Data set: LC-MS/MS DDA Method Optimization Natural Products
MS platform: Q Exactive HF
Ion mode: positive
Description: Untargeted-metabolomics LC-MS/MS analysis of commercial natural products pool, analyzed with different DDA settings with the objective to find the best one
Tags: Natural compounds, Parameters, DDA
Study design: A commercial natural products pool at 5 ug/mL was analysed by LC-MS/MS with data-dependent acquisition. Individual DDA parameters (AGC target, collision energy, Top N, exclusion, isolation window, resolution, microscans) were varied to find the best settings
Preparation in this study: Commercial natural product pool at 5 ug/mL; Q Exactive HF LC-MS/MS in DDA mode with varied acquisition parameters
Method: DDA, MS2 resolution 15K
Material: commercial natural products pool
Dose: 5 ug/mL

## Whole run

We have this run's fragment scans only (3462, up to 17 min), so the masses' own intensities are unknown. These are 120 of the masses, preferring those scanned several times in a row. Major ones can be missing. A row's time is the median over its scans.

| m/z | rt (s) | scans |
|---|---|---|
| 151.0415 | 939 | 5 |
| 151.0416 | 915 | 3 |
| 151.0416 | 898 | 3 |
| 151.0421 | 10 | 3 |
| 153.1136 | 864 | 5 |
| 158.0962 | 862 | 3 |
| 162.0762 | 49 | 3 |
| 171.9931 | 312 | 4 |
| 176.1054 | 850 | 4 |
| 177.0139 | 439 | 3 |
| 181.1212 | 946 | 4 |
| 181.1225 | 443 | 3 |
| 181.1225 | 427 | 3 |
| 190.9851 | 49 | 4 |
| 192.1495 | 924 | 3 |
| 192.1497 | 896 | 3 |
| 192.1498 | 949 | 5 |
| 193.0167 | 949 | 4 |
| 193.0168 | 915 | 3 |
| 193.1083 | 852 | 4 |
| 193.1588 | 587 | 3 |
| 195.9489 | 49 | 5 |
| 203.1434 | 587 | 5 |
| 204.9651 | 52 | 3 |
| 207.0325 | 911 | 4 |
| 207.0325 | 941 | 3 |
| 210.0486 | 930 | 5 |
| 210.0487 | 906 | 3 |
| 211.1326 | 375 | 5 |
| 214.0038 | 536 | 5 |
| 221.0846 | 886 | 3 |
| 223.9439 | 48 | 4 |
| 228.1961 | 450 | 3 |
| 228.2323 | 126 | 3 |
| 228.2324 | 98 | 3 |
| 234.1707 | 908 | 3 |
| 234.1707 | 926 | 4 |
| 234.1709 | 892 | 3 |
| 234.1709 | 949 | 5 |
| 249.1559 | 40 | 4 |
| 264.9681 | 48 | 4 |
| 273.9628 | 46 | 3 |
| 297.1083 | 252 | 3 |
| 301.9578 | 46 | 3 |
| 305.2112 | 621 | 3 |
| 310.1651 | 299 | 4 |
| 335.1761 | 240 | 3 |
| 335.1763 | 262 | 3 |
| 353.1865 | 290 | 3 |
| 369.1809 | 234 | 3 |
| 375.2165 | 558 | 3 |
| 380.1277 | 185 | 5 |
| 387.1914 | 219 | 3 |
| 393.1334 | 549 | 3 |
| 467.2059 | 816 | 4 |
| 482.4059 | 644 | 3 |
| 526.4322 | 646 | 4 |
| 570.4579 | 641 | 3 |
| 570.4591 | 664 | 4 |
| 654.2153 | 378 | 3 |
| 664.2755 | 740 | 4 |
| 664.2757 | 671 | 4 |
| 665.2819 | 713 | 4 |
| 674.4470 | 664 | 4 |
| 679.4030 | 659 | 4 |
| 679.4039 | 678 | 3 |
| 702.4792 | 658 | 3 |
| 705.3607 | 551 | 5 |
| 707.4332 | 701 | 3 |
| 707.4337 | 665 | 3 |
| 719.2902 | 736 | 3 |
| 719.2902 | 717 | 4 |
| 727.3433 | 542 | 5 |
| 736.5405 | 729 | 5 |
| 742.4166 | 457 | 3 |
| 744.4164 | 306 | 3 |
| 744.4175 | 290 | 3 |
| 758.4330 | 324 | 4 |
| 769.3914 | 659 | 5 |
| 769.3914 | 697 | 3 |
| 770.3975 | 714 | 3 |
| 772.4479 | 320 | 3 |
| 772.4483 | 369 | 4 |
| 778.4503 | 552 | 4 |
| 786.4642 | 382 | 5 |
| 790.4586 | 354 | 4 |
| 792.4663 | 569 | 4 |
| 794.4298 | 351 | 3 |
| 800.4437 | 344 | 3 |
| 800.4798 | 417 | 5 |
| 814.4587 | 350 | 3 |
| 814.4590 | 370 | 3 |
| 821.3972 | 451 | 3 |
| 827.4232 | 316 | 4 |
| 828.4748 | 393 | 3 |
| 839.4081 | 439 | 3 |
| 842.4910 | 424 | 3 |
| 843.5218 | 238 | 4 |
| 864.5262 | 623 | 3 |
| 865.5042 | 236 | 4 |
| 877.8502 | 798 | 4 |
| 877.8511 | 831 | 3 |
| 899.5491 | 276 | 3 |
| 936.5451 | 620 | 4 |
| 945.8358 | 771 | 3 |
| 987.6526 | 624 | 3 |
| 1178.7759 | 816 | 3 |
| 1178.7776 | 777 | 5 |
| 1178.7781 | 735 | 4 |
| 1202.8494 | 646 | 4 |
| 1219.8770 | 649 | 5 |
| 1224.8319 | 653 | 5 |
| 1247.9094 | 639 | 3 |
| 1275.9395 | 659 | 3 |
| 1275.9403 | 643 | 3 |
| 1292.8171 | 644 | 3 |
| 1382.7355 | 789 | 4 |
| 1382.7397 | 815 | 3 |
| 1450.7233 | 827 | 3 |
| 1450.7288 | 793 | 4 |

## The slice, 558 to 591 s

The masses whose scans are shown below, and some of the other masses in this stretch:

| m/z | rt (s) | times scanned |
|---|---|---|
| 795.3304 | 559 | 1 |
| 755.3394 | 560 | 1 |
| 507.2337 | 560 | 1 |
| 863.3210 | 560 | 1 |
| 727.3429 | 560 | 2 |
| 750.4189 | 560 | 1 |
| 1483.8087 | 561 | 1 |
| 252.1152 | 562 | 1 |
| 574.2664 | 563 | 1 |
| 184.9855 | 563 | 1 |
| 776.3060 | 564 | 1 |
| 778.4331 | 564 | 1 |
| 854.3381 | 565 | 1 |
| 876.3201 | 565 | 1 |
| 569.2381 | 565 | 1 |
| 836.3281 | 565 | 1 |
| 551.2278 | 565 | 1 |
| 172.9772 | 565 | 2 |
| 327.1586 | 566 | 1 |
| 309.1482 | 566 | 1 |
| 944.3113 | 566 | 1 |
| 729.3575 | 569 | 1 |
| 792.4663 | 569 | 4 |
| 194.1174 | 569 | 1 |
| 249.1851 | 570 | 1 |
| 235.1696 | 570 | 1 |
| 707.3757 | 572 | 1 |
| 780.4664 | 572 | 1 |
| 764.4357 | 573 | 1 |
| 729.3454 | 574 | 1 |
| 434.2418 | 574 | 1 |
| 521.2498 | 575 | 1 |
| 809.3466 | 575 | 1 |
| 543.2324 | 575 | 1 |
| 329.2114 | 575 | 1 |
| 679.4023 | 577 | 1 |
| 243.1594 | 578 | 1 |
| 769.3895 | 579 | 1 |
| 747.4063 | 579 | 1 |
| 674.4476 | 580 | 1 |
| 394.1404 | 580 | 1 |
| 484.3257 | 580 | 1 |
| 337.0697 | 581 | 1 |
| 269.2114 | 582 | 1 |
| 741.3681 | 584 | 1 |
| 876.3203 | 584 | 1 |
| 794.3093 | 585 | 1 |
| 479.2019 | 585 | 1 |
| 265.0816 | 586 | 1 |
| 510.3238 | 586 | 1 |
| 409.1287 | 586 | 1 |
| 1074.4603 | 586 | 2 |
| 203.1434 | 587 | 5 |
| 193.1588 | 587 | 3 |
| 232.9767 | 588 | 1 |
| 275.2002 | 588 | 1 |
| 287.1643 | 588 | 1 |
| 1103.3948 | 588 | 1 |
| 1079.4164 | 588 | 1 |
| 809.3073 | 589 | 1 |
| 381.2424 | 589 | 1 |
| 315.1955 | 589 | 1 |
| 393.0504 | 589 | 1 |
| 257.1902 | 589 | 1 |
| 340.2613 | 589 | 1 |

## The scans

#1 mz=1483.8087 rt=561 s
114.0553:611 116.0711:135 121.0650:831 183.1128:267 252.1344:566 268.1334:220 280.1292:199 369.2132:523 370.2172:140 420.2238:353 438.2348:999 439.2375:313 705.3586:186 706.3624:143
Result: Low-mass fragments fit 121.0650 C8H9O+, 116.0711 C5H10NO2+, 114.0553 C5H8NO2+. Formula: undetermined. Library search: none.

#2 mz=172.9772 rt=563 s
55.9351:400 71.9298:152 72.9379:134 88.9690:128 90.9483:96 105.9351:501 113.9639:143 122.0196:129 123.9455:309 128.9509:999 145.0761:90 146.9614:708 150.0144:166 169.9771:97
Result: Reads as inorganic or metal-containing ion. (p = 0.80)

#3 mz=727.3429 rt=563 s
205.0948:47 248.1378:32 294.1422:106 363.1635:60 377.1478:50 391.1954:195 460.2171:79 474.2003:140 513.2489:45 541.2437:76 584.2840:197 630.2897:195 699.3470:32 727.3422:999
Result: [M+Na]+ of C37H48N6O8; a weak lead is Antibiotic A-54556B, CC=CC=CC=CC(=O)NC(Cc1ccccc1)C(=O)NC1COC(=O)C2CCCN2C(=O)C(C)NC(=O)C(C)N(C)C(=O)C2CCCN2C1=O or something close to it. (p = 0.62). Class: Peptidomimetics.
Peak assignments: 205.0948 = C9H14N2NaO2+; 248.1378 = C11H19N3NaO2+; 460.2171 = C20H31N5NaO6+; 584.2840 = C31H39N5NaO5+; 630.2897 = C32H41N5NaO7+; 699.3470 = C36H48N6NaO7+; 727.3422 = C37H48N6NaO8+ precursor

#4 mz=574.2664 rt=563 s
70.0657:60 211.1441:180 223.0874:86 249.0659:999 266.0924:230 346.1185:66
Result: Tentative composition C31H36N5O6+. (p = 0.50).
Peak assignments: 70.0657 = C4H8N+; 211.1441 = C11H19N2O2+; 223.0874 = C14H11N2O+; 249.0659 = C15H9N2O2+; 266.0924 = C15H12N3O2+; 346.1185 = C20H16N3O3+

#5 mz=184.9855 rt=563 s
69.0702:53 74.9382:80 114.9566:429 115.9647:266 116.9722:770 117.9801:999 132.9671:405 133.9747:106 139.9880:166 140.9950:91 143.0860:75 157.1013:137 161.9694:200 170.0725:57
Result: Reads as inorganic or metal-containing ion. (p = 0.80)

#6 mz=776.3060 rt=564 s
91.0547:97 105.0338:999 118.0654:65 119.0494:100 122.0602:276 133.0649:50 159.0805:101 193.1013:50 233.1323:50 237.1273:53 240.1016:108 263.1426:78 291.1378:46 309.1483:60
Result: Tentative composition C45H46NO11+. (p = 0.74).
Structure candidates, most likely first: CC(=O)OC1C2=C(C)C(OC(=O)C(O)C(NC(=O)c3ccccc3)c3ccccc3)CC(O)(C(OC(=O)c3ccccc3)c3ccccc3C1OC(C)=O)C2(C)C as [M+H]+ 14%; C=C1C2=CC(=O)C3(C)C(O)CC4OCC4(OC(C)=O)C3C(OC(=O)c3ccccc3)C(O)(CC1OC(=O)C(O)C(NC(=O)c1ccccc1)c1ccccc1)C2(C)C as [M+H-H2O]+ 7%; none of these 79%
Peak assignments: 91.0547 = C7H7+; 105.0338 = C7H5O+; 118.0654 = C8H8N+; 119.0494 = C8H7O+; 122.0602 = C7H8NO+; 133.0649 = C9H9O+; 159.0805 = C11H11O+; 193.1013 = C15H13+; 233.1323 = C18H17+; 237.1273 = C17H17O+; 240.1016 = C15H14NO2+; 263.1426 = C19H19O+; 291.1378 = C20H19O2+; 309.1483 = C20H21O3+

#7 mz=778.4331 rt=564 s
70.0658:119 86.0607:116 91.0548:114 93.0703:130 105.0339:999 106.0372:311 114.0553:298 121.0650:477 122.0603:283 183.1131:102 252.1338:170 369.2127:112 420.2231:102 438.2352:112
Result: Low-mass fragments fit 122.0603 C7H8NO+, 121.0650 C8H9O+, 114.0553 C5H8NO2+, 93.0703 C7H9+, 91.0548 C7H7+, 86.0607 C4H8NO+, 70.0658 C4H8N+. Formula: undetermined. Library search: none.

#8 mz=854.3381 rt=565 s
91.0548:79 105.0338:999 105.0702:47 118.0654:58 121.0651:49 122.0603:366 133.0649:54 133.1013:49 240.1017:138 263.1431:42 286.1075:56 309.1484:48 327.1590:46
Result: [M+H]+ of C47H51NO14; best candidate, uncertain: Paclitaxel, CC(=O)OC1C(=O)C2(C)C(O)CC3OCC3(OC(C)=O)C2C(OC(=O)c2ccccc2)C2(O)CC(OC(=O)C(O)C(NC(=O)c3ccccc3)c3ccccc3)C(C)=C1C2(C)C. (p = 0.53). Class: Prenol lipids.
Structure candidates for C47H51NO14 [M+H]+, most likely first: Paclitaxel, CC(=O)OC1C(=O)C2(C)C(O)CC3OCC3(OC(C)=O)C2C(OC(=O)c2ccccc2)C2(O)CC(OC(=O)C(O)C(NC(=O)c3ccccc3)c3ccccc3)C(C)=C1C2(C)C 53%; CC(=O)OC1C(=O)C2(C)C(O)CC3OCC3(OC(=O)c3ccccc3)C2C(OC(C)=O)C2(O)CC(OC(=O)C(O)C(NC(=O)c3ccccc3)c3ccccc3)C(C)=C1C2(C)C 5%; none of these 42%
Peak assignments: 91.0548 = C7H7+; 105.0338 = C7H5O+; 105.0702 = C8H9+; 118.0654 = C8H8N+; 121.0651 = C8H9O+; 122.0603 = C7H8NO+; 133.0649 = C9H9O+; 133.1013 = C10H13+; 240.1017 = C15H14NO2+; 263.1431 = C19H19O+; 286.1075 = C16H16NO4+; 309.1484 = C20H21O3+; 327.1590 = C20H23O4+

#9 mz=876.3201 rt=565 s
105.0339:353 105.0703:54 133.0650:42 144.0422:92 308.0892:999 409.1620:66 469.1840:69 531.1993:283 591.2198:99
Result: Elutes with scan 8, and together they fit one molecule, C47H51NO14, as [M+H]+ there and [M+Na]+ here. [M+Na]+ of C47H51NO14; best candidate, uncertain: Paclitaxel, CC(=O)OC1C(=O)C2(C)C(O)CC3OCC3(OC(C)=O)C2C(OC(=O)c2ccccc2)C2(O)CC(OC(=O)C(O)C(NC(=O)c3ccccc3)c3ccccc3)C(C)=C1C2(C)C. (p = 0.56). Class: Prenol lipids.
Structure candidates for C47H51NO14 [M+Na]+, most likely first: Paclitaxel, CC(=O)OC1C(=O)C2(C)C(O)CC3OCC3(OC(C)=O)C2C(OC(=O)c2ccccc2)C2(O)CC(OC(=O)C(O)C(NC(=O)c3ccccc3)c3ccccc3)C(C)=C1C2(C)C 56%; CC(=O)OC1C(=O)C2(C)C(O)CC3OCC3(OC(=O)c3ccccc3)C2C(OC(C)=O)C2(O)CC(OC(=O)C(O)C(NC(=O)c3ccccc3)c3ccccc3)C(C)=C1C2(C)C 5%; CC(=O)OC1C(=O)C2(C)C(O)CC(OC(C)=O)C3(CO3)C2C(OC(=O)c2ccccc2)C2(O)CC(OC(=O)C(O)C(NC(=O)c3ccccc3)c3ccccc3)C(C)=C1C2(C)C 4%; none of these 35%
Peak assignments: 105.0339 = C7H5O+; 105.0703 = C8H9+; 133.0650 = C9H9O+; 144.0422 = C7H7NNaO+; 308.0892 = C16H15NNaO4+; 409.1620 = C22H26NaO6+; 469.1840 = C24H30NaO8+; 531.1993 = C29H32NaO8+; 591.2198 = C31H36NaO10+

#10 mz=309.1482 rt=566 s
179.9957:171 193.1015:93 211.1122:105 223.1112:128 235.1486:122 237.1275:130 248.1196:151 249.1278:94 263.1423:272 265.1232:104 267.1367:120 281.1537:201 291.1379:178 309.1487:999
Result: Composition C20H21O3+; not identified further. (p = 1.00).
Peak assignments: 193.1015 = C15H13+; 211.1122 = C15H15O+; 223.1112 = C16H15O+; 235.1486 = C18H19+; 237.1275 = C17H17O+; 248.1196 = C18H16O+•; 249.1278 = C18H17O+; 265.1232 = C18H17O2+; 281.1537 = C19H21O2+; 291.1379 = C20H19O2+; 309.1487 = C20H21O3+ precursor

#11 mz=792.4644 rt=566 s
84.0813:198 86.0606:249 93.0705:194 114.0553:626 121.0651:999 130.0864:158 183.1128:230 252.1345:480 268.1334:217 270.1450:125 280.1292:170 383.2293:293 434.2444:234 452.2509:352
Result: Low-mass fragments fit 130.0864 C6H12NO2+, 121.0651 C8H9O+, 114.0553 C5H8NO2+, 93.0705 C7H9+, 86.0606 C4H8NO+, 84.0813 C5H10N+. Commonly read as 84.0813 (lysine or pipecolate immonium), though other structures fit. Formula: undetermined. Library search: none.

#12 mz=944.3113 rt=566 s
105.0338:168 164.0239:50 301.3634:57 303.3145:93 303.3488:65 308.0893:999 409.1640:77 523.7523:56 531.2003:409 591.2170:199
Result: Tentative composition C48H50F3NNaO14+. (p = 0.71).
Structure candidates for C48H50F3NO14 [M+Na]+, most likely first: CC(=O)OC1C(=O)C2(C)C(O)CC3OCC3(OC(C)=O)C2C(OC(=O)c2ccccc2)C2(O)CC(OC(=O)C(O)C(NC(=O)c3ccccc3)c3ccc(C(F)(F)F)cc3)C(C)=C1C2(C)C 28%; CC(=O)OC1C(=O)C2(C)C(O)CC3OCC3(OC(C)=O)C2C(OC(=O)c2ccccc2)C2C(O)C(OC(=O)C(O)C(NC(=O)c3ccccc3)c3ccc(C(F)(F)F)cc3)C(C)=C1C2(C)C 3%; none of these 69%
Peak assignments: 105.0338 = C7H5O+

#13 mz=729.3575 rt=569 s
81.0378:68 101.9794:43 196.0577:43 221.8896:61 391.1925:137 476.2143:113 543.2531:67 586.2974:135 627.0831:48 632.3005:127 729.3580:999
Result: Ion C37H50N6NaO8+, likely [M+Na]+ of C37H50N6O8; structure open. A better scan would help confirm this. (p = 0.82).
Structure candidates for C37H50N6O8 [M+Na]+, most likely first: CCCC=CC=CC(=O)NC(Cc1ccccc1)C(=O)NC1COC(=O)C2CCCN2C(=O)C(C)NC(=O)C(C)N(C)C(=O)C2CCCN2C1=O (in silico) 12%; none of these 88%
Peak assignments: 476.2143 = C22H30N5O7+; 586.2974 = C28H43N4NaO8+•; 729.3580 = C37H50N6NaO8+ precursor

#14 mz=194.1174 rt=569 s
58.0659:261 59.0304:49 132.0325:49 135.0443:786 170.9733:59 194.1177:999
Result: [M]+ of C11H16NO2; best candidate, uncertain: (4-carboxyphenyl)methyl-trimethylazanium, C[N+](C)(C)Cc1ccc(C(=O)O)cc1. (p = 0.57).
Structure candidates for C11H16NO2 [M]+, most likely first: (4-carboxyphenyl)methyl-trimethylazanium, C[N+](C)(C)Cc1ccc(C(=O)O)cc1 57%; (3-carboxyphenyl)methyl-trimethylazanium, C[N+](C)(C)Cc1cccc(C(=O)O)c1 6%; none of these 37%
Peak assignments: 58.0659 = C3H8N+; 135.0443 = C8H7O2+; 194.1177 = C11H16NO2+ precursor

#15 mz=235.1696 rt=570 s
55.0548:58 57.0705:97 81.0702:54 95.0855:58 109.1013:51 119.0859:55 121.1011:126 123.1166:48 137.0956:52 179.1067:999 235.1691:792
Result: [M+H]+ of C15H22O2; a weak lead is 3,5-Ditert-butyl-4-hydroxybenzaldehyde, CC(C)(C)c1cc(C=O)cc(C(C)(C)C)c1O or something close to it. (p = 0.54).
Structure candidates for C15H22O2 [M+H]+, most likely first: 3,5-Ditert-butyl-4-hydroxybenzaldehyde, CC(C)(C)c1cc(C=O)cc(C(C)(C)C)c1O 41%; 3,5-Di-tert-butylsalicylaldehyde, CC(C)(C)c1cc(C=O)c(O)c(C(C)(C)C)c1 6%; none of these 53%
Peak assignments: 55.0548 = C4H7+; 57.0705 = C4H9+; 81.0702 = C6H9+; 95.0855 = C7H11+; 109.1013 = C8H13+; 119.0859 = C9H11+; 121.1011 = C9H13+; 123.1166 = C9H15+; 137.0956 = C9H13O+; 179.1067 = C11H15O2+; 235.1691 = C15H23O2+ precursor

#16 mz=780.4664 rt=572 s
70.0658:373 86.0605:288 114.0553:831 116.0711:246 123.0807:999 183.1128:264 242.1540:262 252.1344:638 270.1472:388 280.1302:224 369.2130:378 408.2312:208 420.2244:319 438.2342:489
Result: Low-mass fragments fit 123.0807 C8H11O+, 116.0711 C5H10NO2+, 114.0553 C5H8NO2+, 86.0605 C4H8NO+, 70.0658 C4H8N+. Commonly read as 70.0658 (proline immonium), though other structures fit. Formula: undetermined. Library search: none.

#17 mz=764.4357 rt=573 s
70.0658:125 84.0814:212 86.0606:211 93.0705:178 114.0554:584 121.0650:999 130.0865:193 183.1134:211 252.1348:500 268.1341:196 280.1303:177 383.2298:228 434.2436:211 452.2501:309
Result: Tentative composition C40H58N7O8+. (p = 0.56).
Peak assignments: 70.0658 = C4H8N+; 84.0814 = C5H10N+; 86.0606 = C4H8NO+; 93.0705 = C7H9+; 114.0554 = C5H8NO2+; 121.0650 = C8H9O+; 130.0865 = C6H12NO2+; 183.1134 = C9H15N2O2+; 252.1348 = C12H18N3O3+; 268.1341 = C17H18NO2+; 383.2298 = C18H31N4O5+; 434.2436 = C26H32N3O3+; 452.2501 = C21H34N5O6+

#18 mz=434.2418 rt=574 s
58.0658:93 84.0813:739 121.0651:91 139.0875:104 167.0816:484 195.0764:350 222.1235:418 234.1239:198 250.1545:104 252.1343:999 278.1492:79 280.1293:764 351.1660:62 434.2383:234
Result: Tentative composition C21H32N5O5+. Another ion of the same compound would help confirm this. (p = 0.63).
Peak assignments: 58.0658 = C3H8N+; 84.0813 = C5H10N+; 121.0651 = C8H9O+; 139.0875 = C7H11N2O+; 167.0816 = C8H11N2O2+; 195.0764 = C9H11N2O3+; 222.1235 = C11H16N3O2+; 234.1239 = C12H16N3O2+; 250.1545 = C13H20N3O2+; 252.1343 = C12H18N3O3+; 278.1492 = C14H20N3O3+; 280.1293 = C13H18N3O4+; 351.1660 = C16H23N4O5+; 434.2383 = C21H32N5O5+ precursor

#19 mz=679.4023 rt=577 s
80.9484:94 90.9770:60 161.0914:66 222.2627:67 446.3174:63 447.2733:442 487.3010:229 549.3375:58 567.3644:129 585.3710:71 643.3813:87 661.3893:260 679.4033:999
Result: Tentative composition C35H60NaO11+. A better scan would help confirm this.

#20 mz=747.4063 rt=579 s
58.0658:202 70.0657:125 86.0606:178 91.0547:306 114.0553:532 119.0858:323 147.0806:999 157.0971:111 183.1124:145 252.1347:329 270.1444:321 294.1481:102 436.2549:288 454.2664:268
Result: Ion C40H55N6O8+, likely [M+H]+ of C40H54N6O8; structure open. (p = 0.77).
Peak assignments: 58.0658 = C3H8N+; 70.0657 = C4H8N+; 86.0606 = C4H8NO+; 91.0547 = C7H7+; 114.0553 = C5H8NO2+; 119.0858 = C9H11+; 147.0806 = C10H11O+; 157.0971 = C7H13N2O2+; 183.1124 = C9H15N2O2+; 252.1347 = C12H18N3O3+; 270.1444 = C12H20N3O4+; 294.1481 = C17H18N4O+•; 436.2549 = C21H34N5O5+; 454.2664 = C21H36N5O6+

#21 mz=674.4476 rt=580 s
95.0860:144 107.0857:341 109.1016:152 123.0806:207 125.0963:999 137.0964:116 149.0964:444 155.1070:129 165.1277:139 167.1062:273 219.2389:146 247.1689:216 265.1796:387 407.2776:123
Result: [M+NH4]+ of C35H60O11; a weak lead is Monensin B, COC(C(C)C(=O)O)C(C)C1OC2(CCC(C)(C3CCC(C)(C4OC(C5OC(O)(CO)C(C)CC5C)CC4C)O3)O2)CC(O)C1C or something close to it. (p = 0.52). Class: Fatty Acyls.
Structure candidates for C35H60O11 [M+NH4]+, most likely first: Monensin B, COC(C(C)C(=O)O)C(C)C1OC2(CCC(C)(C3CCC(C)(C4OC(C5OC(O)(CO)C(C)CC5C)CC4C)O3)O2)CC(O)C1C 24%; CCC1(C2OC(C3OC(O)(CO)C(C)CC3C)CC2C)CCC(C2(C)CCC3(CC(O)C(C)C(C(C)C(O)C(C)C(=O)O)O3)O2)O1 5%; none of these 71%
Peak assignments: 95.0860 = C7H11+; 107.0857 = C8H11+; 109.1016 = C8H13+; 123.0806 = C8H11O+; 125.0963 = C8H13O+; 137.0964 = C9H13O+; 149.0964 = C10H13O+; 155.1070 = C9H15O2+; 165.1277 = C11H17O+; 167.1062 = C10H15O2+; 247.1689 = C16H23O2+; 265.1796 = C16H25O3+

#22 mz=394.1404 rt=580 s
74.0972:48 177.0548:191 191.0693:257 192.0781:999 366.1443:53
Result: Tentative composition C21H20N3O5+. (p = 0.59).
Structure candidates for C21H19N3O5 [M+H]+, most likely first: NC(=O)CCC(NC(=O)C(=O)N1c2ccccc2C=Cc2ccccc21)C(=O)O (in silico) 18%; none of these 82%
Peak assignments: 177.0548 = C10H9O3+; 191.0693 = C9H9N3O2+•; 192.0781 = C11H12O3+•; 366.1443 = C20H20N3O4+

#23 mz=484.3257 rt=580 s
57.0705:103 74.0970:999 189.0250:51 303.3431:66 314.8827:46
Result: Low-mass fragments fit 74.0970 C4H12N+, 57.0705 C4H9+. Formula: undetermined. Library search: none.

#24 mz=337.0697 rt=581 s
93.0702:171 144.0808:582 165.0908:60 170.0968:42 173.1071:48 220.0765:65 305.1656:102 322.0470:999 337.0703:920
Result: Low-mass fragments fit 144.0808 C10H10N+, 93.0702 C7H9+. Candidate ion formulas, none certain: C14H14ClN4O4+ 0.22; C11H17N2O8S+ 0.11. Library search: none.

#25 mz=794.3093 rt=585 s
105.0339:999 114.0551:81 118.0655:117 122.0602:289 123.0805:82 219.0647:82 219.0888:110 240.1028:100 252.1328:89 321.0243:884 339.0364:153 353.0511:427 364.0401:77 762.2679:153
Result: Low-mass fragments fit 123.0805 C8H11O+, 122.0602 C7H8NO+, 118.0655 C8H8N+, 114.0551 C5H8NO2+. Formula: undetermined. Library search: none.

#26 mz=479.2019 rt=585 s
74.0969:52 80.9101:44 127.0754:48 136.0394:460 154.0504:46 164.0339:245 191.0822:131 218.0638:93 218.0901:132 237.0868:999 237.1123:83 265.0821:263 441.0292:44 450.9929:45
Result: Ion C23H31N2O9+, likely [M+H]+ of C23H30N2O9; structure open. (p = 0.96). Class: Benzene and substituted derivatives.
Structure candidates for C23H30N2O9 [M+H]+, most likely first: Antimycin A6a, CCC1C(=O)OC(C)C(NC(=O)c2cccc(NC=O)c2O)C(=O)OC(C)C1OC(=O)C(C)C 8%; CC(C)CC(=O)OC1C(C)OC(=O)C(NC(=O)c2cccc(NC=O)c2O)C(C)OC(=O)C1C 4%; none of these 88%
Peak assignments: 74.0969 = C4H12N+; 127.0754 = C7H11O2+; 136.0394 = C7H6NO2+; 154.0504 = C7H8NO3+; 164.0339 = C8H6NO3+; 191.0822 = C10H11N2O2+; 237.0868 = C11H13N2O4+; 237.1123 = C13H17O4+; 265.0821 = C12H13N2O5+

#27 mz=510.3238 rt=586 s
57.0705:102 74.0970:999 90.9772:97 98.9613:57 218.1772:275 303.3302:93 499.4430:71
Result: Low-mass fragments fit 74.0970 C4H12N+, 57.0705 C4H9+. Formula: undetermined. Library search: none.

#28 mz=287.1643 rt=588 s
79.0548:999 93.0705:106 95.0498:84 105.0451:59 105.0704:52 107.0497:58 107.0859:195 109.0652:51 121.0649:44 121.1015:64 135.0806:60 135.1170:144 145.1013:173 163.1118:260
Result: Tentative composition C18H23O3+. This spectrum alone may not be enough to confirm it. (p = 0.66).
Peak assignments: 79.0548 = C6H7+; 93.0705 = C7H9+; 95.0498 = C6H7O+; 105.0704 = C8H9+; 107.0497 = C7H7O+; 107.0859 = C8H11+; 109.0652 = C7H9O+; 121.0649 = C8H9O+; 121.1015 = C9H13+; 135.0806 = C9H11O+; 135.1170 = C10H15+; 145.1013 = C11H13+; 163.1118 = C11H15O+

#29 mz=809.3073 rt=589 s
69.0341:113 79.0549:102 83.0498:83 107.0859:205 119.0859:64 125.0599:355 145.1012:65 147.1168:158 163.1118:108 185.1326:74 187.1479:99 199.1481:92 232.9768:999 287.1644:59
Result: [M+H]+ of C41H54Cl2O12; a weak lead is CCc1c(Cl)c(O)c(Cl)c(O)c1C(=O)OC1C(C)OC(OCC2=CC=CCC(O)C(C)=CC(CC)C=C(C)C=C(C)C3CC(OC2=O)C(C)O3)C(OC)C1O or something close to it. (p = 0.51).
Peak assignments: 69.0341 = C4H5O+; 79.0549 = C6H7+; 83.0498 = C5H7O+; 107.0859 = C8H11+; 119.0859 = C9H11+; 125.0599 = C7H9O2+; 145.1012 = C11H13+; 147.1168 = C11H15+; 163.1118 = C11H15O+; 185.1326 = C14H17+; 187.1479 = C14H19+; 199.1481 = C15H19+; 232.9768 = C9H7Cl2O3+; 287.1644 = C18H23O3+

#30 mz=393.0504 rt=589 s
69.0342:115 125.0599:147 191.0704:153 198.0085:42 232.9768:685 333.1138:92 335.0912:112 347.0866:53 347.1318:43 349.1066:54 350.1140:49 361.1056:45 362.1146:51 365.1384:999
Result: Low-mass fragments fit 125.0599 C7H9O2+, 69.0342 C4H5O+. Formula: undetermined. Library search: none.

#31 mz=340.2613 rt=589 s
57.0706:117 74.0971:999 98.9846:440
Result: Low-mass fragments fit 74.0971 C4H12N+, 57.0706 C4H9+. Formula: undetermined. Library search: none.

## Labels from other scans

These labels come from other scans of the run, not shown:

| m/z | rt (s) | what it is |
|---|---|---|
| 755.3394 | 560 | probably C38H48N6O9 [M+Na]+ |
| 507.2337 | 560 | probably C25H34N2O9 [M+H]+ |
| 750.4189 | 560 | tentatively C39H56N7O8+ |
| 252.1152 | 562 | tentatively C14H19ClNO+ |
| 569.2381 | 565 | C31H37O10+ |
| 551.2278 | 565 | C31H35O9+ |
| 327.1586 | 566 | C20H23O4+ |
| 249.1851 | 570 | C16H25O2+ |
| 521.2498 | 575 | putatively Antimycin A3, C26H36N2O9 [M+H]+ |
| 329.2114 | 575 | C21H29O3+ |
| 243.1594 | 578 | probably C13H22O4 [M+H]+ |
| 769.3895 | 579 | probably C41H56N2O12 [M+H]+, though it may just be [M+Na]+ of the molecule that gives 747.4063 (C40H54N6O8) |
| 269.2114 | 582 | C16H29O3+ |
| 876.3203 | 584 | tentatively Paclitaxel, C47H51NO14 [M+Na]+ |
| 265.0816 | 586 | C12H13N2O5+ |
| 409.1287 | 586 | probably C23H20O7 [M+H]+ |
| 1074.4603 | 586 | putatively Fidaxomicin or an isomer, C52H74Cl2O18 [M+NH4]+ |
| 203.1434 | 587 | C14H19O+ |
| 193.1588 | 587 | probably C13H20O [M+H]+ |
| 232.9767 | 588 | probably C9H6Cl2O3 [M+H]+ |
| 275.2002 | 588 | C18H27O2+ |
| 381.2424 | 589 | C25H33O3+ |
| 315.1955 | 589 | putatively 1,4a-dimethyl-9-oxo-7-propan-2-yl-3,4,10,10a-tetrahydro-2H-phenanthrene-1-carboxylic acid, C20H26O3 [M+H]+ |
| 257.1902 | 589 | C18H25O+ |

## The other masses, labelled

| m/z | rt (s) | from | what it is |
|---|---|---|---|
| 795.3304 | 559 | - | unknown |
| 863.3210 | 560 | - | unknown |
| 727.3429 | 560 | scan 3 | tentatively Antibiotic A-54556B or an isomer, C37H48N6O8 [M+Na]+ |
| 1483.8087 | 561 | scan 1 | unknown |
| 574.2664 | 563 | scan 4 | tentatively C31H36N5O6+ |
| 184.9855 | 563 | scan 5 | probably an inorganic or metal-containing ion |
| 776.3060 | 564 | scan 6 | tentatively C45H46NO11+ |
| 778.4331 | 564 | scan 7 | unknown |
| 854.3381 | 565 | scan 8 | tentatively Paclitaxel, C47H51NO14 [M+H]+ |
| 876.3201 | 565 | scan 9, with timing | probably [M+Na]+ of the molecule that gives 854.3381 (tentatively Paclitaxel) |
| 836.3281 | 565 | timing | probably [M+H-H2O]+ of the molecule that gives 854.3381 (tentatively Paclitaxel) |
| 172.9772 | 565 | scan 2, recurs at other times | probably an inorganic or metal-containing ion (perhaps background, or a peak's tail) |
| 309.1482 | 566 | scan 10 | C20H21O3+ |
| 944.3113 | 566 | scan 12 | tentatively C48H50F3NNaO14+ |
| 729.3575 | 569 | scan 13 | probably C37H50N6O8 [M+Na]+ |
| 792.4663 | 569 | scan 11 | unknown |
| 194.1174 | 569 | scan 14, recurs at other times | tentatively (4-carboxyphenyl)methyl-trimethylazanium, C11H16NO2 [M]+, usually a lab contaminant (perhaps background, or a peak's tail) |
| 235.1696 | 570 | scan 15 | tentatively 3,5-Ditert-butyl-4-hydroxybenzaldehyde or an isomer, C15H22O2 [M+H]+, usually a lab contaminant |
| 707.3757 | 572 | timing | probably [M+H]+ of the molecule that gives 729.3575 (C37H50N6O8) |
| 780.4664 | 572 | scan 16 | unknown |
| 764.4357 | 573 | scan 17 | tentatively C40H58N7O8+ |
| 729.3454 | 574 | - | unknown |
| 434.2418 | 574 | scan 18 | tentatively C21H32N5O5+ |
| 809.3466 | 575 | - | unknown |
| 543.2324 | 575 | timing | probably [M+Na]+ of the molecule that gives 521.2498 (putatively Antimycin A3) |
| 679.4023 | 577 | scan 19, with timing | probably [M+Na]+ of the molecule that gives 674.4476 (tentatively Monensin B or an isomer) |
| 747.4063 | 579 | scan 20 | probably C40H54N6O8 [M+H]+ |
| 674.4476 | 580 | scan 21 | tentatively Monensin B or an isomer, C35H60O11 [M+NH4]+ |
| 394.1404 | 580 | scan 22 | tentatively C21H20N3O5+ |
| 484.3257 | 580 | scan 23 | unknown |
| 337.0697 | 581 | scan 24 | unknown |
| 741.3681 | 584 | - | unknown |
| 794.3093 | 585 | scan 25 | unknown |
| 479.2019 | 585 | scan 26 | probably C23H30N2O9 [M+H]+ |
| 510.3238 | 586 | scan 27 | unknown |
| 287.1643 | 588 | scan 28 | tentatively C18H23O3+ |
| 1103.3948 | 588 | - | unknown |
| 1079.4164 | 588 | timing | probably [M+Na]+ of the molecule that gives 1074.4603 (putatively Fidaxomicin or an isomer) |
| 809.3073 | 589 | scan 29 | tentatively CCc1c(Cl)c(O)c(Cl)c(O)c1C(=O)OC1C(C)OC(OCC2=CC=CCC(O)C(C)=CC(CC)C=C(C)C=C(C)C3CC(OC2=O)C(C)O3)C(OC)C1O or an isomer, C41H54Cl2O12 [M+H]+ |
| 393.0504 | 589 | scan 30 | unknown |
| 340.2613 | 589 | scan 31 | unknown |

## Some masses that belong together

- At 565 s, 3 masses probably come from one molecule, tentatively Paclitaxel (C47H51NO14): 854.3381 [M+H]+, 876.3201 [M+Na]+ and 836.3281 [M+H-H2O]+.
- At 569 s, 2 masses probably come from one molecule, C37H50N6O8: 729.3575 [M+Na]+ and 707.3757 [M+H]+.
- At 575 s, 2 masses probably come from one molecule, putatively Antimycin A3 (C26H36N2O9): 521.2498 [M+H]+ and 543.2324 [M+Na]+.
- At 580 s, 2 masses probably come from one molecule, tentatively Monensin B or an isomer (C35H60O11): 674.4476 [M+NH4]+ and 679.4023 [M+Na]+.
- At 586 s, 2 masses probably come from one molecule, putatively Fidaxomicin or an isomer (C52H74Cl2O18): 1074.4603 [M+NH4]+ and 1079.4164 [M+Na]+.